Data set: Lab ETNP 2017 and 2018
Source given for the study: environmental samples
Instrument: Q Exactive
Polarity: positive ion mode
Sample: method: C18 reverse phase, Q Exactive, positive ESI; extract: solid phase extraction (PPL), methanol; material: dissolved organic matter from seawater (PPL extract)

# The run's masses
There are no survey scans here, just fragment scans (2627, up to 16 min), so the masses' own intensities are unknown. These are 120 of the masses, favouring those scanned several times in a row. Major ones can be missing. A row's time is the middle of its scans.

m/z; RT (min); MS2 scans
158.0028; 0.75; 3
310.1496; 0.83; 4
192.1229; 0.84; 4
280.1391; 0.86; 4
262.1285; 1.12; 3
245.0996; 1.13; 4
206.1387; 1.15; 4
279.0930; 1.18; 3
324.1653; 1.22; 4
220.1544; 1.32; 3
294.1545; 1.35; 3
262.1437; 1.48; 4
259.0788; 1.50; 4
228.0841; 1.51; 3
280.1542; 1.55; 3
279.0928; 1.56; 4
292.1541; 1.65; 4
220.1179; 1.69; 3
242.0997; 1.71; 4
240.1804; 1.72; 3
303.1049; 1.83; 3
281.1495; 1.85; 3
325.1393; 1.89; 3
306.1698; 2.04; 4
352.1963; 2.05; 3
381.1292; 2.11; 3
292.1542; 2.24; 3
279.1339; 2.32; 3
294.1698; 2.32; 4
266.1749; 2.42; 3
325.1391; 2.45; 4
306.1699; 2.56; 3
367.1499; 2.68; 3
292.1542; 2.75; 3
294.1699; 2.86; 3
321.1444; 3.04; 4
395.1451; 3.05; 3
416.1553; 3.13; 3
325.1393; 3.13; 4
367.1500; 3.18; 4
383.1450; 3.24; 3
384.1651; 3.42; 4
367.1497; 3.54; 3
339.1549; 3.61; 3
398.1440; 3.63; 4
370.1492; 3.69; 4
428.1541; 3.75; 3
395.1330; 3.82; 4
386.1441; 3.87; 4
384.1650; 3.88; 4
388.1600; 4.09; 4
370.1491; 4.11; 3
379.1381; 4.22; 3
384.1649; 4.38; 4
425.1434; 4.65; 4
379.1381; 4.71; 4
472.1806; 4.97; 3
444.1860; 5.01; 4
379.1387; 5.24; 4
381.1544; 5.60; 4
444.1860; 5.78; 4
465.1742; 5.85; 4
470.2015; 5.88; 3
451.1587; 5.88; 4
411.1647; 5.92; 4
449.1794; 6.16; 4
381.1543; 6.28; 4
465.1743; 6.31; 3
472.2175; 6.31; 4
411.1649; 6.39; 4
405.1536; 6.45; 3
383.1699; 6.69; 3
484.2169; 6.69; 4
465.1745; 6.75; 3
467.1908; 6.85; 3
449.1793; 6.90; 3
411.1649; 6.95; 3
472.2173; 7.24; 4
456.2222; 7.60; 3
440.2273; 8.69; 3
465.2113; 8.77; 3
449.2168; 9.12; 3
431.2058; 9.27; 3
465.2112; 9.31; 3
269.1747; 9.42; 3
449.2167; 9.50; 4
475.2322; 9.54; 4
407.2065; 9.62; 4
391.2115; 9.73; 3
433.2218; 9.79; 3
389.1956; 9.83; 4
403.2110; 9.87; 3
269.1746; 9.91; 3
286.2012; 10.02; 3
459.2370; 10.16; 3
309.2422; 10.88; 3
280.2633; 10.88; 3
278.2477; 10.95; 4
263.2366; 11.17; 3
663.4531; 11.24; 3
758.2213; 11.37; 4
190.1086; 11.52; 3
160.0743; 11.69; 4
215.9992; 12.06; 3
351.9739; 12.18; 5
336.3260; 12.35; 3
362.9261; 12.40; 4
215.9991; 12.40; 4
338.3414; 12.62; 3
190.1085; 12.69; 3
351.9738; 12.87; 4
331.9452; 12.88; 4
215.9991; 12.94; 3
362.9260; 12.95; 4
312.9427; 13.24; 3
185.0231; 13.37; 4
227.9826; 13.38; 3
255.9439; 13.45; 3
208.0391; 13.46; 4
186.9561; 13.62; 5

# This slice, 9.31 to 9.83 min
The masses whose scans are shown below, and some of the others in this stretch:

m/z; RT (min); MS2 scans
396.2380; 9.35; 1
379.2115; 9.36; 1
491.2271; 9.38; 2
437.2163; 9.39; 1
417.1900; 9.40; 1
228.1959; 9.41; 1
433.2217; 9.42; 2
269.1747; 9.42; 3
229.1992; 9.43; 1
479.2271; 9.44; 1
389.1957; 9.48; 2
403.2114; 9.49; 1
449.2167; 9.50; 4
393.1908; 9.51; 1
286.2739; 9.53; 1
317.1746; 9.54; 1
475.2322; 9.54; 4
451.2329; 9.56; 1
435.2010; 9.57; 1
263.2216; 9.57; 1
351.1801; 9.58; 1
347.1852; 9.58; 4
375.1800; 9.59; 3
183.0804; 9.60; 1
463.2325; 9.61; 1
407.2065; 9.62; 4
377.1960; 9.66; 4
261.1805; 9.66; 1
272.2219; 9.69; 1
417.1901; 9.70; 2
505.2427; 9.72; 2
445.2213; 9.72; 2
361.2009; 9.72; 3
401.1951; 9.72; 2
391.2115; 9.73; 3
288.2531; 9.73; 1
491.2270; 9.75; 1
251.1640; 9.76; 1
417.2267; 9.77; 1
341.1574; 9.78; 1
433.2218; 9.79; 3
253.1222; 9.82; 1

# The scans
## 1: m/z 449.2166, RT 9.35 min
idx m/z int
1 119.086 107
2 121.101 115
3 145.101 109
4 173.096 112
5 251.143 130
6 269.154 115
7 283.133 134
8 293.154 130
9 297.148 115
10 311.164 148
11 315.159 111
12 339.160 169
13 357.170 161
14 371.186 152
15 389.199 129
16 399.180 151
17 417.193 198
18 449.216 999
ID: The ion is C24H33O8+.
Annotated peaks:
119.086 C9H11+
121.101 C9H13+
145.101 C11H13+
173.096 C12H13O+
251.143 C18H19O+
269.154 C18H21O2+
283.133 C18H19O3+
297.148 C19H21O3+
311.164 C20H23O3+
315.159 C19H23O4+
339.160 C21H23O4+
357.170 C21H25O5+
371.186 C22H27O5+
399.180 C23H27O6+
449.216 C24H33O8+ precursor

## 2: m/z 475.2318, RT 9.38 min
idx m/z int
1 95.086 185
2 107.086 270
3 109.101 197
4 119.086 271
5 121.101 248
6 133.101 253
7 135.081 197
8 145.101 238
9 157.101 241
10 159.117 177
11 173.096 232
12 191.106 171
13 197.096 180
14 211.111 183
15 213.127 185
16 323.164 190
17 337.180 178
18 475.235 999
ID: Ion formula probably C26H35O8+.
Annotated peaks:
95.086 C7H11+
107.086 C8H11+
109.101 C8H13+
119.086 C9H11+
121.101 C9H13+
133.101 C10H13+
135.081 C9H11O+
145.101 C11H13+
157.101 C12H13+
159.117 C12H15+
173.096 C12H13O+
191.106 C12H15O2+
197.096 C14H13O+
211.111 C15H15O+
213.127 C15H17O+
323.164 C21H23O3+
337.180 C22H25O3+
475.235 C26H35O8+ precursor

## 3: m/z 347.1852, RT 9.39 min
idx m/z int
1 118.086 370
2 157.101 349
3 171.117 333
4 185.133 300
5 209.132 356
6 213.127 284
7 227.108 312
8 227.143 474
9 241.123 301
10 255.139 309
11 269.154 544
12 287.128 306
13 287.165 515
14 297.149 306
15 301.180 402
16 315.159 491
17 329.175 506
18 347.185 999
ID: The ion is C20H27O5+.
Annotated peaks:
157.101 C12H13+
171.117 C13H15+
185.133 C14H17+
209.132 C16H17+
213.127 C15H17O+
227.108 C15H15O2+
227.143 C16H19O+
241.123 C16H17O2+
269.154 C18H21O2+
287.128 C17H19O4+
287.165 C18H23O3+
297.149 C19H21O3+
301.180 C19H25O3+
315.159 C19H23O4+
329.175 C20H25O4+
347.185 C20H27O5+ precursor

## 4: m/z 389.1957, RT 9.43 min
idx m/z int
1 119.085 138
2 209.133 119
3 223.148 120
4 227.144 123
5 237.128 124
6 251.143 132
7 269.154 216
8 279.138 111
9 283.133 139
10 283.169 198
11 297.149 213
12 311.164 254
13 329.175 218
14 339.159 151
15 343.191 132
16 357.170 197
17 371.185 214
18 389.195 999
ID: The ion is C22H29O6+.
Annotated peaks:
119.085 C9H11+
209.133 C16H17+
223.148 C17H19+
227.144 C16H19O+
237.128 C17H17O+
251.143 C18H19O+
269.154 C18H21O2+
279.138 C19H19O2+
283.133 C18H19O3+
283.169 C19H23O2+
297.149 C19H21O3+
311.164 C20H23O3+
329.175 C20H25O4+
339.159 C21H23O4+
343.191 C21H27O4+
357.170 C21H25O5+
371.185 C22H27O5+
389.195 C22H29O6+ precursor

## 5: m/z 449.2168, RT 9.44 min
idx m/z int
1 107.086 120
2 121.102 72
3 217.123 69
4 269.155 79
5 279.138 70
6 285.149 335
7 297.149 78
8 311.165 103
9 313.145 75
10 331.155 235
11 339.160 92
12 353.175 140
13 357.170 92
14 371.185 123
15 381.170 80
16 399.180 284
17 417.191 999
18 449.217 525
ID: Ion C24H33O8+, likely [M+H]+ of C24H32O8; structure open.
Annotated peaks:
107.086 C8H11+
121.102 C9H13+
217.123 C14H17O2+
285.149 C18H21O3+
297.149 C19H21O3+
311.165 C20H23O3+
331.155 C19H23O5+
339.160 C21H23O4+
353.175 C22H25O4+
357.170 C21H25O5+
371.185 C22H27O5+
381.170 C23H25O5+
399.180 C23H27O6+
417.191 C23H29O7+
449.217 C24H33O8+ precursor

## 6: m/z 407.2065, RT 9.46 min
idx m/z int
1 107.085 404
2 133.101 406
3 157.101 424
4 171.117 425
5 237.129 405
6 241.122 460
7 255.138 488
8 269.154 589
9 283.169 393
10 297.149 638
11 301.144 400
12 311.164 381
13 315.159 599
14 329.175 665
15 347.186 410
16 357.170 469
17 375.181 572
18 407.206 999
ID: Ion C22H31O7+, likely [M+H]+ of C22H30O7; structure open.
Annotated peaks:
107.085 C8H11+
133.101 C10H13+
157.101 C12H13+
171.117 C13H15+
241.122 C16H17O2+
255.138 C17H19O2+
269.154 C18H21O2+
283.169 C19H23O2+
297.149 C19H21O3+
301.144 C18H21O4+
311.164 C20H23O3+
315.159 C19H23O4+
329.175 C20H25O4+
347.186 C20H27O5+
357.170 C21H25O5+
375.181 C21H27O6+
407.206 C22H31O7+ precursor

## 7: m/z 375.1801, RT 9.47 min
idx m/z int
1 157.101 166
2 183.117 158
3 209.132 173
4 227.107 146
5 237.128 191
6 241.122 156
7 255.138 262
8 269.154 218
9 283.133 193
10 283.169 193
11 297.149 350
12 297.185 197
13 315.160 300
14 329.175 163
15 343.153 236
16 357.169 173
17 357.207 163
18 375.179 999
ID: The ion is C21H27O6+.
Annotated peaks:
157.101 C12H13+
183.117 C14H15+
209.132 C16H17+
227.107 C15H15O2+
237.128 C17H17O+
241.122 C16H17O2+
255.138 C17H19O2+
269.154 C18H21O2+
283.133 C18H19O3+
283.169 C19H23O2+
297.149 C19H21O3+
297.185 C20H25O2+
315.160 C19H23O4+
329.175 C20H25O4+
343.153 C20H23O5+
357.169 C21H25O5+
375.179 C21H27O6+ precursor

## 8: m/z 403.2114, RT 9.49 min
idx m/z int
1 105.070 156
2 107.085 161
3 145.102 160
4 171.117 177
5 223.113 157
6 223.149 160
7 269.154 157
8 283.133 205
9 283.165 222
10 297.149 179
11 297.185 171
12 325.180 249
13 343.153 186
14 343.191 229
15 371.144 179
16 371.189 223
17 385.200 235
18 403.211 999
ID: The ion is C23H31O6+.
Annotated peaks:
105.070 C8H9+
107.085 C8H11+
145.102 C11H13+
171.117 C13H15+
223.149 C17H19+
269.154 C18H21O2+
283.133 C18H19O3+
297.149 C19H21O3+
297.185 C20H25O2+
325.180 C21H25O3+
343.191 C21H27O4+
403.211 C23H31O6+ precursor

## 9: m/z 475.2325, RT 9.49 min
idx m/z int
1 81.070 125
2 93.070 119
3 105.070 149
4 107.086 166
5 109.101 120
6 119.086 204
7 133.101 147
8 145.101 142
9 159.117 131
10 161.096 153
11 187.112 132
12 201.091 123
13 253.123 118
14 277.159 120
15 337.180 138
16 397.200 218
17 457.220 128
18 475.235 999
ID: Ion C26H35O8+, likely [M+H]+ of C26H34O8; structure open.
Annotated peaks:
81.070 C6H9+
93.070 C7H9+
105.070 C8H9+
107.086 C8H11+
109.101 C8H13+
119.086 C9H11+
133.101 C10H13+
145.101 C11H13+
159.117 C12H15+
161.096 C11H13O+
187.112 C13H15O+
201.091 C13H13O2+
253.123 C17H17O2+
277.159 C20H21O+
337.180 C22H25O3+
397.200 C24H29O5+
475.235 C26H35O8+ precursor

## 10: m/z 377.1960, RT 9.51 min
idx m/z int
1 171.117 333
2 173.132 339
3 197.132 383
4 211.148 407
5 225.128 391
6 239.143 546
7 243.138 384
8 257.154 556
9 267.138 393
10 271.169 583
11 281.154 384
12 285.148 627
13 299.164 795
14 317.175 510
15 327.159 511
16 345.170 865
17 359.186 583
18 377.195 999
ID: Ion C21H29O6+, likely [M+H]+ of C21H28O6; structure open.
Annotated peaks:
171.117 C13H15+
173.132 C13H17+
197.132 C15H17+
211.148 C16H19+
225.128 C16H17O+
239.143 C17H19O+
243.138 C16H19O2+
257.154 C17H21O2+
267.138 C18H19O2+
271.169 C18H23O2+
281.154 C19H21O2+
285.148 C18H21O3+
299.164 C19H23O3+
317.175 C19H25O4+
327.159 C20H23O4+
345.170 C20H25O5+
359.186 C21H27O5+
377.195 C21H29O6+ precursor

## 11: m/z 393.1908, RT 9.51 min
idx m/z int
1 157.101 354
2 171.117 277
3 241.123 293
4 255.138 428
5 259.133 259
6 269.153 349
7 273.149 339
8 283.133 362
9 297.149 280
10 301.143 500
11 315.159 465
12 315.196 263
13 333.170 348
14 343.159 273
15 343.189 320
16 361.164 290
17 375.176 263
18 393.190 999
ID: Ion C21H29O7+, likely [M+H]+ of C21H28O7; structure open.
Annotated peaks:
157.101 C12H13+
171.117 C13H15+
241.123 C16H17O2+
255.138 C17H19O2+
259.133 C16H19O3+
269.153 C18H21O2+
273.149 C17H21O3+
283.133 C18H19O3+
297.149 C19H21O3+
301.143 C18H21O4+
315.159 C19H23O4+
315.196 C20H27O3+
333.170 C19H25O5+
361.164 C20H25O6+
393.190 C21H29O7+ precursor

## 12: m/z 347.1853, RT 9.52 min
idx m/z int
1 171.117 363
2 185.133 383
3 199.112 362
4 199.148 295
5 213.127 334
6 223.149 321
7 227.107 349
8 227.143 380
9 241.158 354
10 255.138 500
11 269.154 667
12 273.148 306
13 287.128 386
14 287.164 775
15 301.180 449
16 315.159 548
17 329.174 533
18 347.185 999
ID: The ion is C20H27O5+.
Annotated peaks:
171.117 C13H15+
185.133 C14H17+
199.112 C14H15O+
199.148 C15H19+
213.127 C15H17O+
223.149 C17H19+
227.107 C15H15O2+
227.143 C16H19O+
241.158 C17H21O+
255.138 C17H19O2+
269.154 C18H21O2+
273.148 C17H21O3+
287.128 C17H19O4+
287.164 C18H23O3+
301.180 C19H25O3+
315.159 C19H23O4+
329.174 C20H25O4+
347.185 C20H27O5+ precursor

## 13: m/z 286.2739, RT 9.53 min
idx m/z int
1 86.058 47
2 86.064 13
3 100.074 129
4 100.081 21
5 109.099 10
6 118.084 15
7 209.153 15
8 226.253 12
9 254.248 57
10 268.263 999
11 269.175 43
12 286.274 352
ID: The ion is C17H36NO2+. This scan alone may not settle the call.
Annotated peaks:
254.248 C16H32NO+
268.263 C17H34NO+
286.274 C17H36NO2+ precursor

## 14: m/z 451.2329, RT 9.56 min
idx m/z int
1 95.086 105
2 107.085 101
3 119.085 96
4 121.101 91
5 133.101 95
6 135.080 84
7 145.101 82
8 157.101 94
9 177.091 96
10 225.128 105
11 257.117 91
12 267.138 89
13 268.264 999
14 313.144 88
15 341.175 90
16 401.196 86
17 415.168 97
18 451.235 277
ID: The ion is C24H35O8+. This scan alone may not settle the call.

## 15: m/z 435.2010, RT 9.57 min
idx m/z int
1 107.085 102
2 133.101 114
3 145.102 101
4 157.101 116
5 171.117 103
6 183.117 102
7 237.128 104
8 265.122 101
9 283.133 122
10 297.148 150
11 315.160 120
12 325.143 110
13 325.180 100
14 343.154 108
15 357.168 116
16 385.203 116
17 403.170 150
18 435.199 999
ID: The ion is C23H31O8+.
Annotated peaks:
107.085 C8H11+
133.101 C10H13+
145.102 C11H13+
157.101 C12H13+
171.117 C13H15+
183.117 C14H15+
283.133 C18H19O3+
297.148 C19H21O3+
315.160 C19H23O4+
325.143 C20H21O4+
325.180 C21H25O3+
343.154 C20H23O5+
435.199 C23H31O8+ precursor

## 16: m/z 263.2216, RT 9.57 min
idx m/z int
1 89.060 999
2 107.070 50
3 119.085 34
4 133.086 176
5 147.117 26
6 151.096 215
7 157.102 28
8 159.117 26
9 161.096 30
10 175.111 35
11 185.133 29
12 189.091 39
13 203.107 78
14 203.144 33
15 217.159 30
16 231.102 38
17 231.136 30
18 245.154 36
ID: Tentatively 2-[2-(2-octoxyethoxy)ethoxy]ethanol, CCCCCCCCOCCOCCOCCO or a related isomer (C14H30O4, [M+H]+). Likely class: Organooxygen compounds.
Annotated peaks:
107.070 C4H11O3+
151.096 C6H15O4+
Structure candidates for C14H30O4 [M+H]+, most likely first:
2-[2-(2-octoxyethoxy)ethoxy]ethanol, CCCCCCCCOCCOCCOCCO, p=0.20
none of these, p=0.80

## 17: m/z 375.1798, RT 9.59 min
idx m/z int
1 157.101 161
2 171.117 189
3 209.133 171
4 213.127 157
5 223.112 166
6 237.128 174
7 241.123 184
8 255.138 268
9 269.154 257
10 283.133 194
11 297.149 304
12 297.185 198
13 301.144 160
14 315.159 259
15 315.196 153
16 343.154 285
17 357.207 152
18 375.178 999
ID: The ion is C21H27O6+.
Annotated peaks:
157.101 C12H13+
171.117 C13H15+
209.133 C16H17+
213.127 C15H17O+
223.112 C16H15O+
237.128 C17H17O+
241.123 C16H17O2+
255.138 C17H19O2+
269.154 C18H21O2+
283.133 C18H19O3+
297.149 C19H21O3+
297.185 C20H25O2+
301.144 C18H21O4+
315.159 C19H23O4+
343.154 C20H23O5+
375.178 C21H27O6+ precursor

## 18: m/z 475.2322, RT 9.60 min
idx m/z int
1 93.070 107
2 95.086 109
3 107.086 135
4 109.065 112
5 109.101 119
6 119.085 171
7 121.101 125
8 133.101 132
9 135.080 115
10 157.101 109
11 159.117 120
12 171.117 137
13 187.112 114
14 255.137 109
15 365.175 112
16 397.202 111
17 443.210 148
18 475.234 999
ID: The ion is C26H35O8+.
Annotated peaks:
93.070 C7H9+
95.086 C7H11+
107.086 C8H11+
109.065 C7H9O+
109.101 C8H13+
119.085 C9H11+
121.101 C9H13+
133.101 C10H13+
135.080 C9H11O+
157.101 C12H13+
159.117 C12H15+
171.117 C13H15+
187.112 C13H15O+
255.137 C17H19O2+
365.175 C23H25O4+
397.202 C24H29O5+
475.234 C26H35O8+ precursor
Structure candidates, most likely first:
Terretonin D, C=C1CC2C3(C)CCC(=O)C(C)(C)C3C(=O)C(O)C2(C)C2C(=O)OC(C)(C(=O)OC)C(=O)C12C as [M+H]+, p=0.07
Terreusterpene C, C=C1CC2C3(C)CCC(=O)C(C)(C)C3C(=O)C(O)C2(C)C2C(=O)OC(O)(C(C)(O)C(=O)OC)C12C as [M+H-H2O]+, p=0.04
none of these, p=0.89

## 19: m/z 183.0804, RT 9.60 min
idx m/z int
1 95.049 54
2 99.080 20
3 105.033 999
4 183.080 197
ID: Ion C13H11O+, likely [M+H]+ of C13H10O; structure open.
Annotated peaks:
95.049 C6H7O+
105.033 C7H5O+
183.080 C13H11O+ precursor
Structure candidates for C13H10O [M+H]+, most likely first:
Benzophenone, O=C(c1ccccc1)c1ccccc1, p=0.32
Atractylodin, CC=CC#CC#CC=Cc1ccco1, p=0.05
none of these, p=0.63

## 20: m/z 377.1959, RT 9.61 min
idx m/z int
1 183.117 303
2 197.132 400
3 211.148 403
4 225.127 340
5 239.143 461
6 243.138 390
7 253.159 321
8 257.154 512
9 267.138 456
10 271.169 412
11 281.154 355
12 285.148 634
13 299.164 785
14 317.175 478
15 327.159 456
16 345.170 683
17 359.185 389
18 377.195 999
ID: Ion C21H29O6+, likely [M+H]+ of C21H28O6; structure open.
Annotated peaks:
183.117 C14H15+
197.132 C15H17+
211.148 C16H19+
225.127 C16H17O+
239.143 C17H19O+
243.138 C16H19O2+
253.159 C18H21O+
257.154 C17H21O2+
267.138 C18H19O2+
271.169 C18H23O2+
281.154 C19H21O2+
285.148 C18H21O3+
299.164 C19H23O3+
317.175 C19H25O4+
327.159 C20H23O4+
345.170 C20H25O5+
359.185 C21H27O5+
377.195 C21H29O6+ precursor

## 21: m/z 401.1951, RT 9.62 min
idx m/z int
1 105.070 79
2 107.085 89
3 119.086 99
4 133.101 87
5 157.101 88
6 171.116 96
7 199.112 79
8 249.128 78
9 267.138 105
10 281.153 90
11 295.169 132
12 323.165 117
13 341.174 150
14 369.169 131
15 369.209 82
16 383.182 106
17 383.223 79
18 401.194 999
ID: Ion formula probably C23H29O6+.
Annotated peaks:
105.070 C8H9+
107.085 C8H11+
119.086 C9H11+
133.101 C10H13+
157.101 C12H13+
171.116 C13H15+
199.112 C14H15O+
249.128 C18H17O+
267.138 C18H19O2+
281.153 C19H21O2+
295.169 C20H23O2+
323.165 C21H23O3+
341.174 C21H25O4+
369.169 C22H25O5+
401.194 C23H29O6+ precursor

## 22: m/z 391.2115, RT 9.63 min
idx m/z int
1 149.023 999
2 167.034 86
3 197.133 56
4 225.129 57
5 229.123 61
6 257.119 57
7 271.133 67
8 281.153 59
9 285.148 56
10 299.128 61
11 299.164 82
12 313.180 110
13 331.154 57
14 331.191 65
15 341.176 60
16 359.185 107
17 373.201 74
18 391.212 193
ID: The ion is C22H31O6+.
Annotated peaks:
149.023 C8H5O3+
167.034 C8H7O4+
197.133 C15H17+
229.123 C15H17O2+
271.133 C17H19O3+
281.153 C19H21O2+
285.148 C18H21O3+
299.164 C19H23O3+
313.180 C20H25O3+
331.154 C19H23O5+
331.191 C20H27O4+
359.185 C21H27O5+
373.201 C22H29O5+
391.212 C22H31O6+ precursor

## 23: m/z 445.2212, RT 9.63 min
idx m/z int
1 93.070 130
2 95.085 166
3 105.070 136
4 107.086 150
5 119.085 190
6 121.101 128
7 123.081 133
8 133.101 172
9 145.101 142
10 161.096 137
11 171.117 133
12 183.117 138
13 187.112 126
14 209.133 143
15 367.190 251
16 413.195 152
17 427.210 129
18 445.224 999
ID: The ion is C25H33O7+.
Annotated peaks:
93.070 C7H9+
95.085 C7H11+
105.070 C8H9+
107.086 C8H11+
119.085 C9H11+
121.101 C9H13+
123.081 C8H11O+
133.101 C10H13+
145.101 C11H13+
161.096 C11H13O+
171.117 C13H15+
183.117 C14H15+
187.112 C13H15O+
209.133 C16H17+
367.190 C23H27O4+
413.195 C24H29O6+
445.224 C25H33O7+ precursor

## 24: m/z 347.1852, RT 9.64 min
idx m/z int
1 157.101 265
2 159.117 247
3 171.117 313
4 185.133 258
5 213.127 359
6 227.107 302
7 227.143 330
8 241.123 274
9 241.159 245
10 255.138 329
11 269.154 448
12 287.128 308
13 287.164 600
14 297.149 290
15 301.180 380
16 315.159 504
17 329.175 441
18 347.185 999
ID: The ion is C20H27O5+.
Annotated peaks:
157.101 C12H13+
159.117 C12H15+
171.117 C13H15+
185.133 C14H17+
213.127 C15H17O+
227.107 C15H15O2+
227.143 C16H19O+
241.123 C16H17O2+
241.159 C17H21O+
255.138 C17H19O2+
269.154 C18H21O2+
287.128 C17H19O4+
287.164 C18H23O3+
297.149 C19H21O3+
301.180 C19H25O3+
315.159 C19H23O4+
329.175 C20H25O4+
347.185 C20H27O5+ precursor

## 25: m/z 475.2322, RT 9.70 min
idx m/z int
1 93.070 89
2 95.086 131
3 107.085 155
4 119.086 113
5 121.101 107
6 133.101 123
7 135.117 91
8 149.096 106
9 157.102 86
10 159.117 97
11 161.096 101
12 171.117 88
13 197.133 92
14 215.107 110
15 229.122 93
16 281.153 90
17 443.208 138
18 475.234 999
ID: Ion C26H35O8+, likely [M+H]+ of C26H34O8; structure open.
Annotated peaks:
93.070 C7H9+
95.086 C7H11+
107.085 C8H11+
119.086 C9H11+
121.101 C9H13+
133.101 C10H13+
135.117 C10H15+
149.096 C10H13O+
157.102 C12H13+
159.117 C12H15+
161.096 C11H13O+
171.117 C13H15+
197.133 C15H17+
215.107 C14H15O2+
229.122 C15H17O2+
281.153 C19H21O2+
443.208 C25H31O7+
475.234 C26H35O8+ precursor
Structure candidates for C26H34O8 [M+H]+, most likely first:
Terretonin D, C=C1CC2C3(C)CCC(=O)C(C)(C)C3C(=O)C(O)C2(C)C2C(=O)OC(C)(C(=O)OC)C(=O)C12C, p=0.30
Terreustoxin E, C=C1CC2C3(C)CCC(=O)C(C)(C)C3C(=O)C(O)C2(C)C2(C(=O)OC)C(=O)C(C)OC(=O)C12C, p=0.15
none of these, p=0.55

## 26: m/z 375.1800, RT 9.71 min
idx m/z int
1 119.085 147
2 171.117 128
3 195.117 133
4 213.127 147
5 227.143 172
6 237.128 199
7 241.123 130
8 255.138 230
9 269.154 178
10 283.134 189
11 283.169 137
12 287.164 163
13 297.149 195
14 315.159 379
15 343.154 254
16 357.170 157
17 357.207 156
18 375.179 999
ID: The ion is C21H27O6+.
Annotated peaks:
119.085 C9H11+
171.117 C13H15+
195.117 C15H15+
213.127 C15H17O+
227.143 C16H19O+
237.128 C17H17O+
241.123 C16H17O2+
255.138 C17H19O2+
269.154 C18H21O2+
283.134 C18H19O3+
283.169 C19H23O2+
287.164 C18H23O3+
297.149 C19H21O3+
315.159 C19H23O4+
343.154 C20H23O5+
357.170 C21H25O5+
375.179 C21H27O6+ precursor

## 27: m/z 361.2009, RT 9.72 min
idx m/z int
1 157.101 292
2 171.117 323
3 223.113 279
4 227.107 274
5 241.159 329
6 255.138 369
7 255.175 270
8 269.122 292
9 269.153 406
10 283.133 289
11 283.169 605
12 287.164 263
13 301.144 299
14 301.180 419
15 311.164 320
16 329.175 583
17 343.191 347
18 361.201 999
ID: The ion is C21H29O5+.
Annotated peaks:
157.101 C12H13+
171.117 C13H15+
227.107 C15H15O2+
241.159 C17H21O+
255.138 C17H19O2+
255.175 C18H23O+
283.133 C18H19O3+
283.169 C19H23O2+
287.164 C18H23O3+
301.144 C18H21O4+
301.180 C19H25O3+
311.164 C20H23O3+
329.175 C20H25O4+
343.191 C21H27O4+
361.201 C21H29O5+ precursor

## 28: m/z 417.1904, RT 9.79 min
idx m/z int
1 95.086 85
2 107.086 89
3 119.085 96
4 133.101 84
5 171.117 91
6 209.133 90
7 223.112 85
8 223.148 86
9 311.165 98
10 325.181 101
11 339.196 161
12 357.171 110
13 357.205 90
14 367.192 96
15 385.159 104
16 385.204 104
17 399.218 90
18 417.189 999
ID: Ion formula probably C23H29O7+. This scan alone may not settle the call.
Annotated peaks:
95.086 C7H11+
107.086 C8H11+
119.085 C9H11+
133.101 C10H13+
171.117 C13H15+
209.133 C16H17+
223.112 C16H15O+
223.148 C17H19+
311.165 C20H23O3+
339.196 C22H27O3+
417.189 C23H29O7+ precursor

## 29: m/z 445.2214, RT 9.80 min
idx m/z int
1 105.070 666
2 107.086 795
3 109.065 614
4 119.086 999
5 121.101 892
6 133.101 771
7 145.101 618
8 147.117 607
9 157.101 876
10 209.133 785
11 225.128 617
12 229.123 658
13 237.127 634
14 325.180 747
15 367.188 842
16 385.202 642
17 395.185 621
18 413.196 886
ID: Ion formula probably C25H33O7+.
Annotated peaks:
105.070 C8H9+
107.086 C8H11+
109.065 C7H9O+
119.086 C9H11+
121.101 C9H13+
133.101 C10H13+
145.101 C11H13+
147.117 C11H15+
157.101 C12H13+
209.133 C16H17+
225.128 C16H17O+
229.123 C15H17O2+
237.127 C17H17O+
325.180 C21H25O3+
385.202 C23H29O5+
395.185 C24H27O5+
413.196 C24H29O6+

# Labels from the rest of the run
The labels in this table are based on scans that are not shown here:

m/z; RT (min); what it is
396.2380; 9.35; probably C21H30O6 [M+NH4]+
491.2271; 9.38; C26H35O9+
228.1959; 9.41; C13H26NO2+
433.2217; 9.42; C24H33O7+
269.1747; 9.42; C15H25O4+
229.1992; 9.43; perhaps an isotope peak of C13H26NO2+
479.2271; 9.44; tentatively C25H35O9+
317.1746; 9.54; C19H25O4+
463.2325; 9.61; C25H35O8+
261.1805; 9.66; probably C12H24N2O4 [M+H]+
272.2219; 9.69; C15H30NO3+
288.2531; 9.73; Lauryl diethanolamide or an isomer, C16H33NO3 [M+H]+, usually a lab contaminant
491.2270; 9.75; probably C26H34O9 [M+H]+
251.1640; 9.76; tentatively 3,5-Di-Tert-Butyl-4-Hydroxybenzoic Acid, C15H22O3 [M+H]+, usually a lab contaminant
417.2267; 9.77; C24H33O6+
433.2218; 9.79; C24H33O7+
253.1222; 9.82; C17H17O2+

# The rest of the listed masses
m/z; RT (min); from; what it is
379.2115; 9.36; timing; probably [M+H]+ of the molecule that gives 396.2380 (C21H30O6)
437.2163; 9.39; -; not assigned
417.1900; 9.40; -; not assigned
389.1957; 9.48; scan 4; C22H29O6+
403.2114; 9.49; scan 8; C23H31O6+
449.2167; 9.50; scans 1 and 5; probably C24H32O8 [M+H]+
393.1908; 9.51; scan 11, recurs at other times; probably C21H28O7 [M+H]+ (perhaps background, or a peak's tail)
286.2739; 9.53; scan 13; probably C17H36NO2+
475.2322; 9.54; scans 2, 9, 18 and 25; probably C26H34O8 [M+H]+
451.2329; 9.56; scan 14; probably C24H35O8+
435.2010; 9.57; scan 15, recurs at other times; C23H31O8+ (perhaps background, or a peak's tail)
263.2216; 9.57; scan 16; tentatively 2-[2-(2-octoxyethoxy)ethoxy]ethanol or an isomer, C14H30O4 [M+H]+, usually a lab contaminant
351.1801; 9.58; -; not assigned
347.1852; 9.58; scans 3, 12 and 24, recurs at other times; C20H27O5+ (perhaps background, or a peak's tail)
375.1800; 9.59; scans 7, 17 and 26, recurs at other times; C21H27O6+ (perhaps background, or a peak's tail)
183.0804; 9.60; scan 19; probably C13H10O [M+H]+
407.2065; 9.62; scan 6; probably C22H30O7 [M+H]+
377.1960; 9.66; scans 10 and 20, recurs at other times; probably C21H28O6 [M+H]+ (perhaps background, or a peak's tail)
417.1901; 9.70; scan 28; tentatively C23H29O7+
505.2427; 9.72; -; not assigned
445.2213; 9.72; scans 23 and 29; C25H33O7+
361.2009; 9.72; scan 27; C21H29O5+
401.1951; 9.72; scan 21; tentatively C23H29O6+
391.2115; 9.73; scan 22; C22H31O6+
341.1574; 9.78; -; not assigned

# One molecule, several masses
- At 9.35 min, 2 masses probably come from one molecule, C21H30O6: 396.2380 [M+NH4]+ and 379.2115 [M+H]+.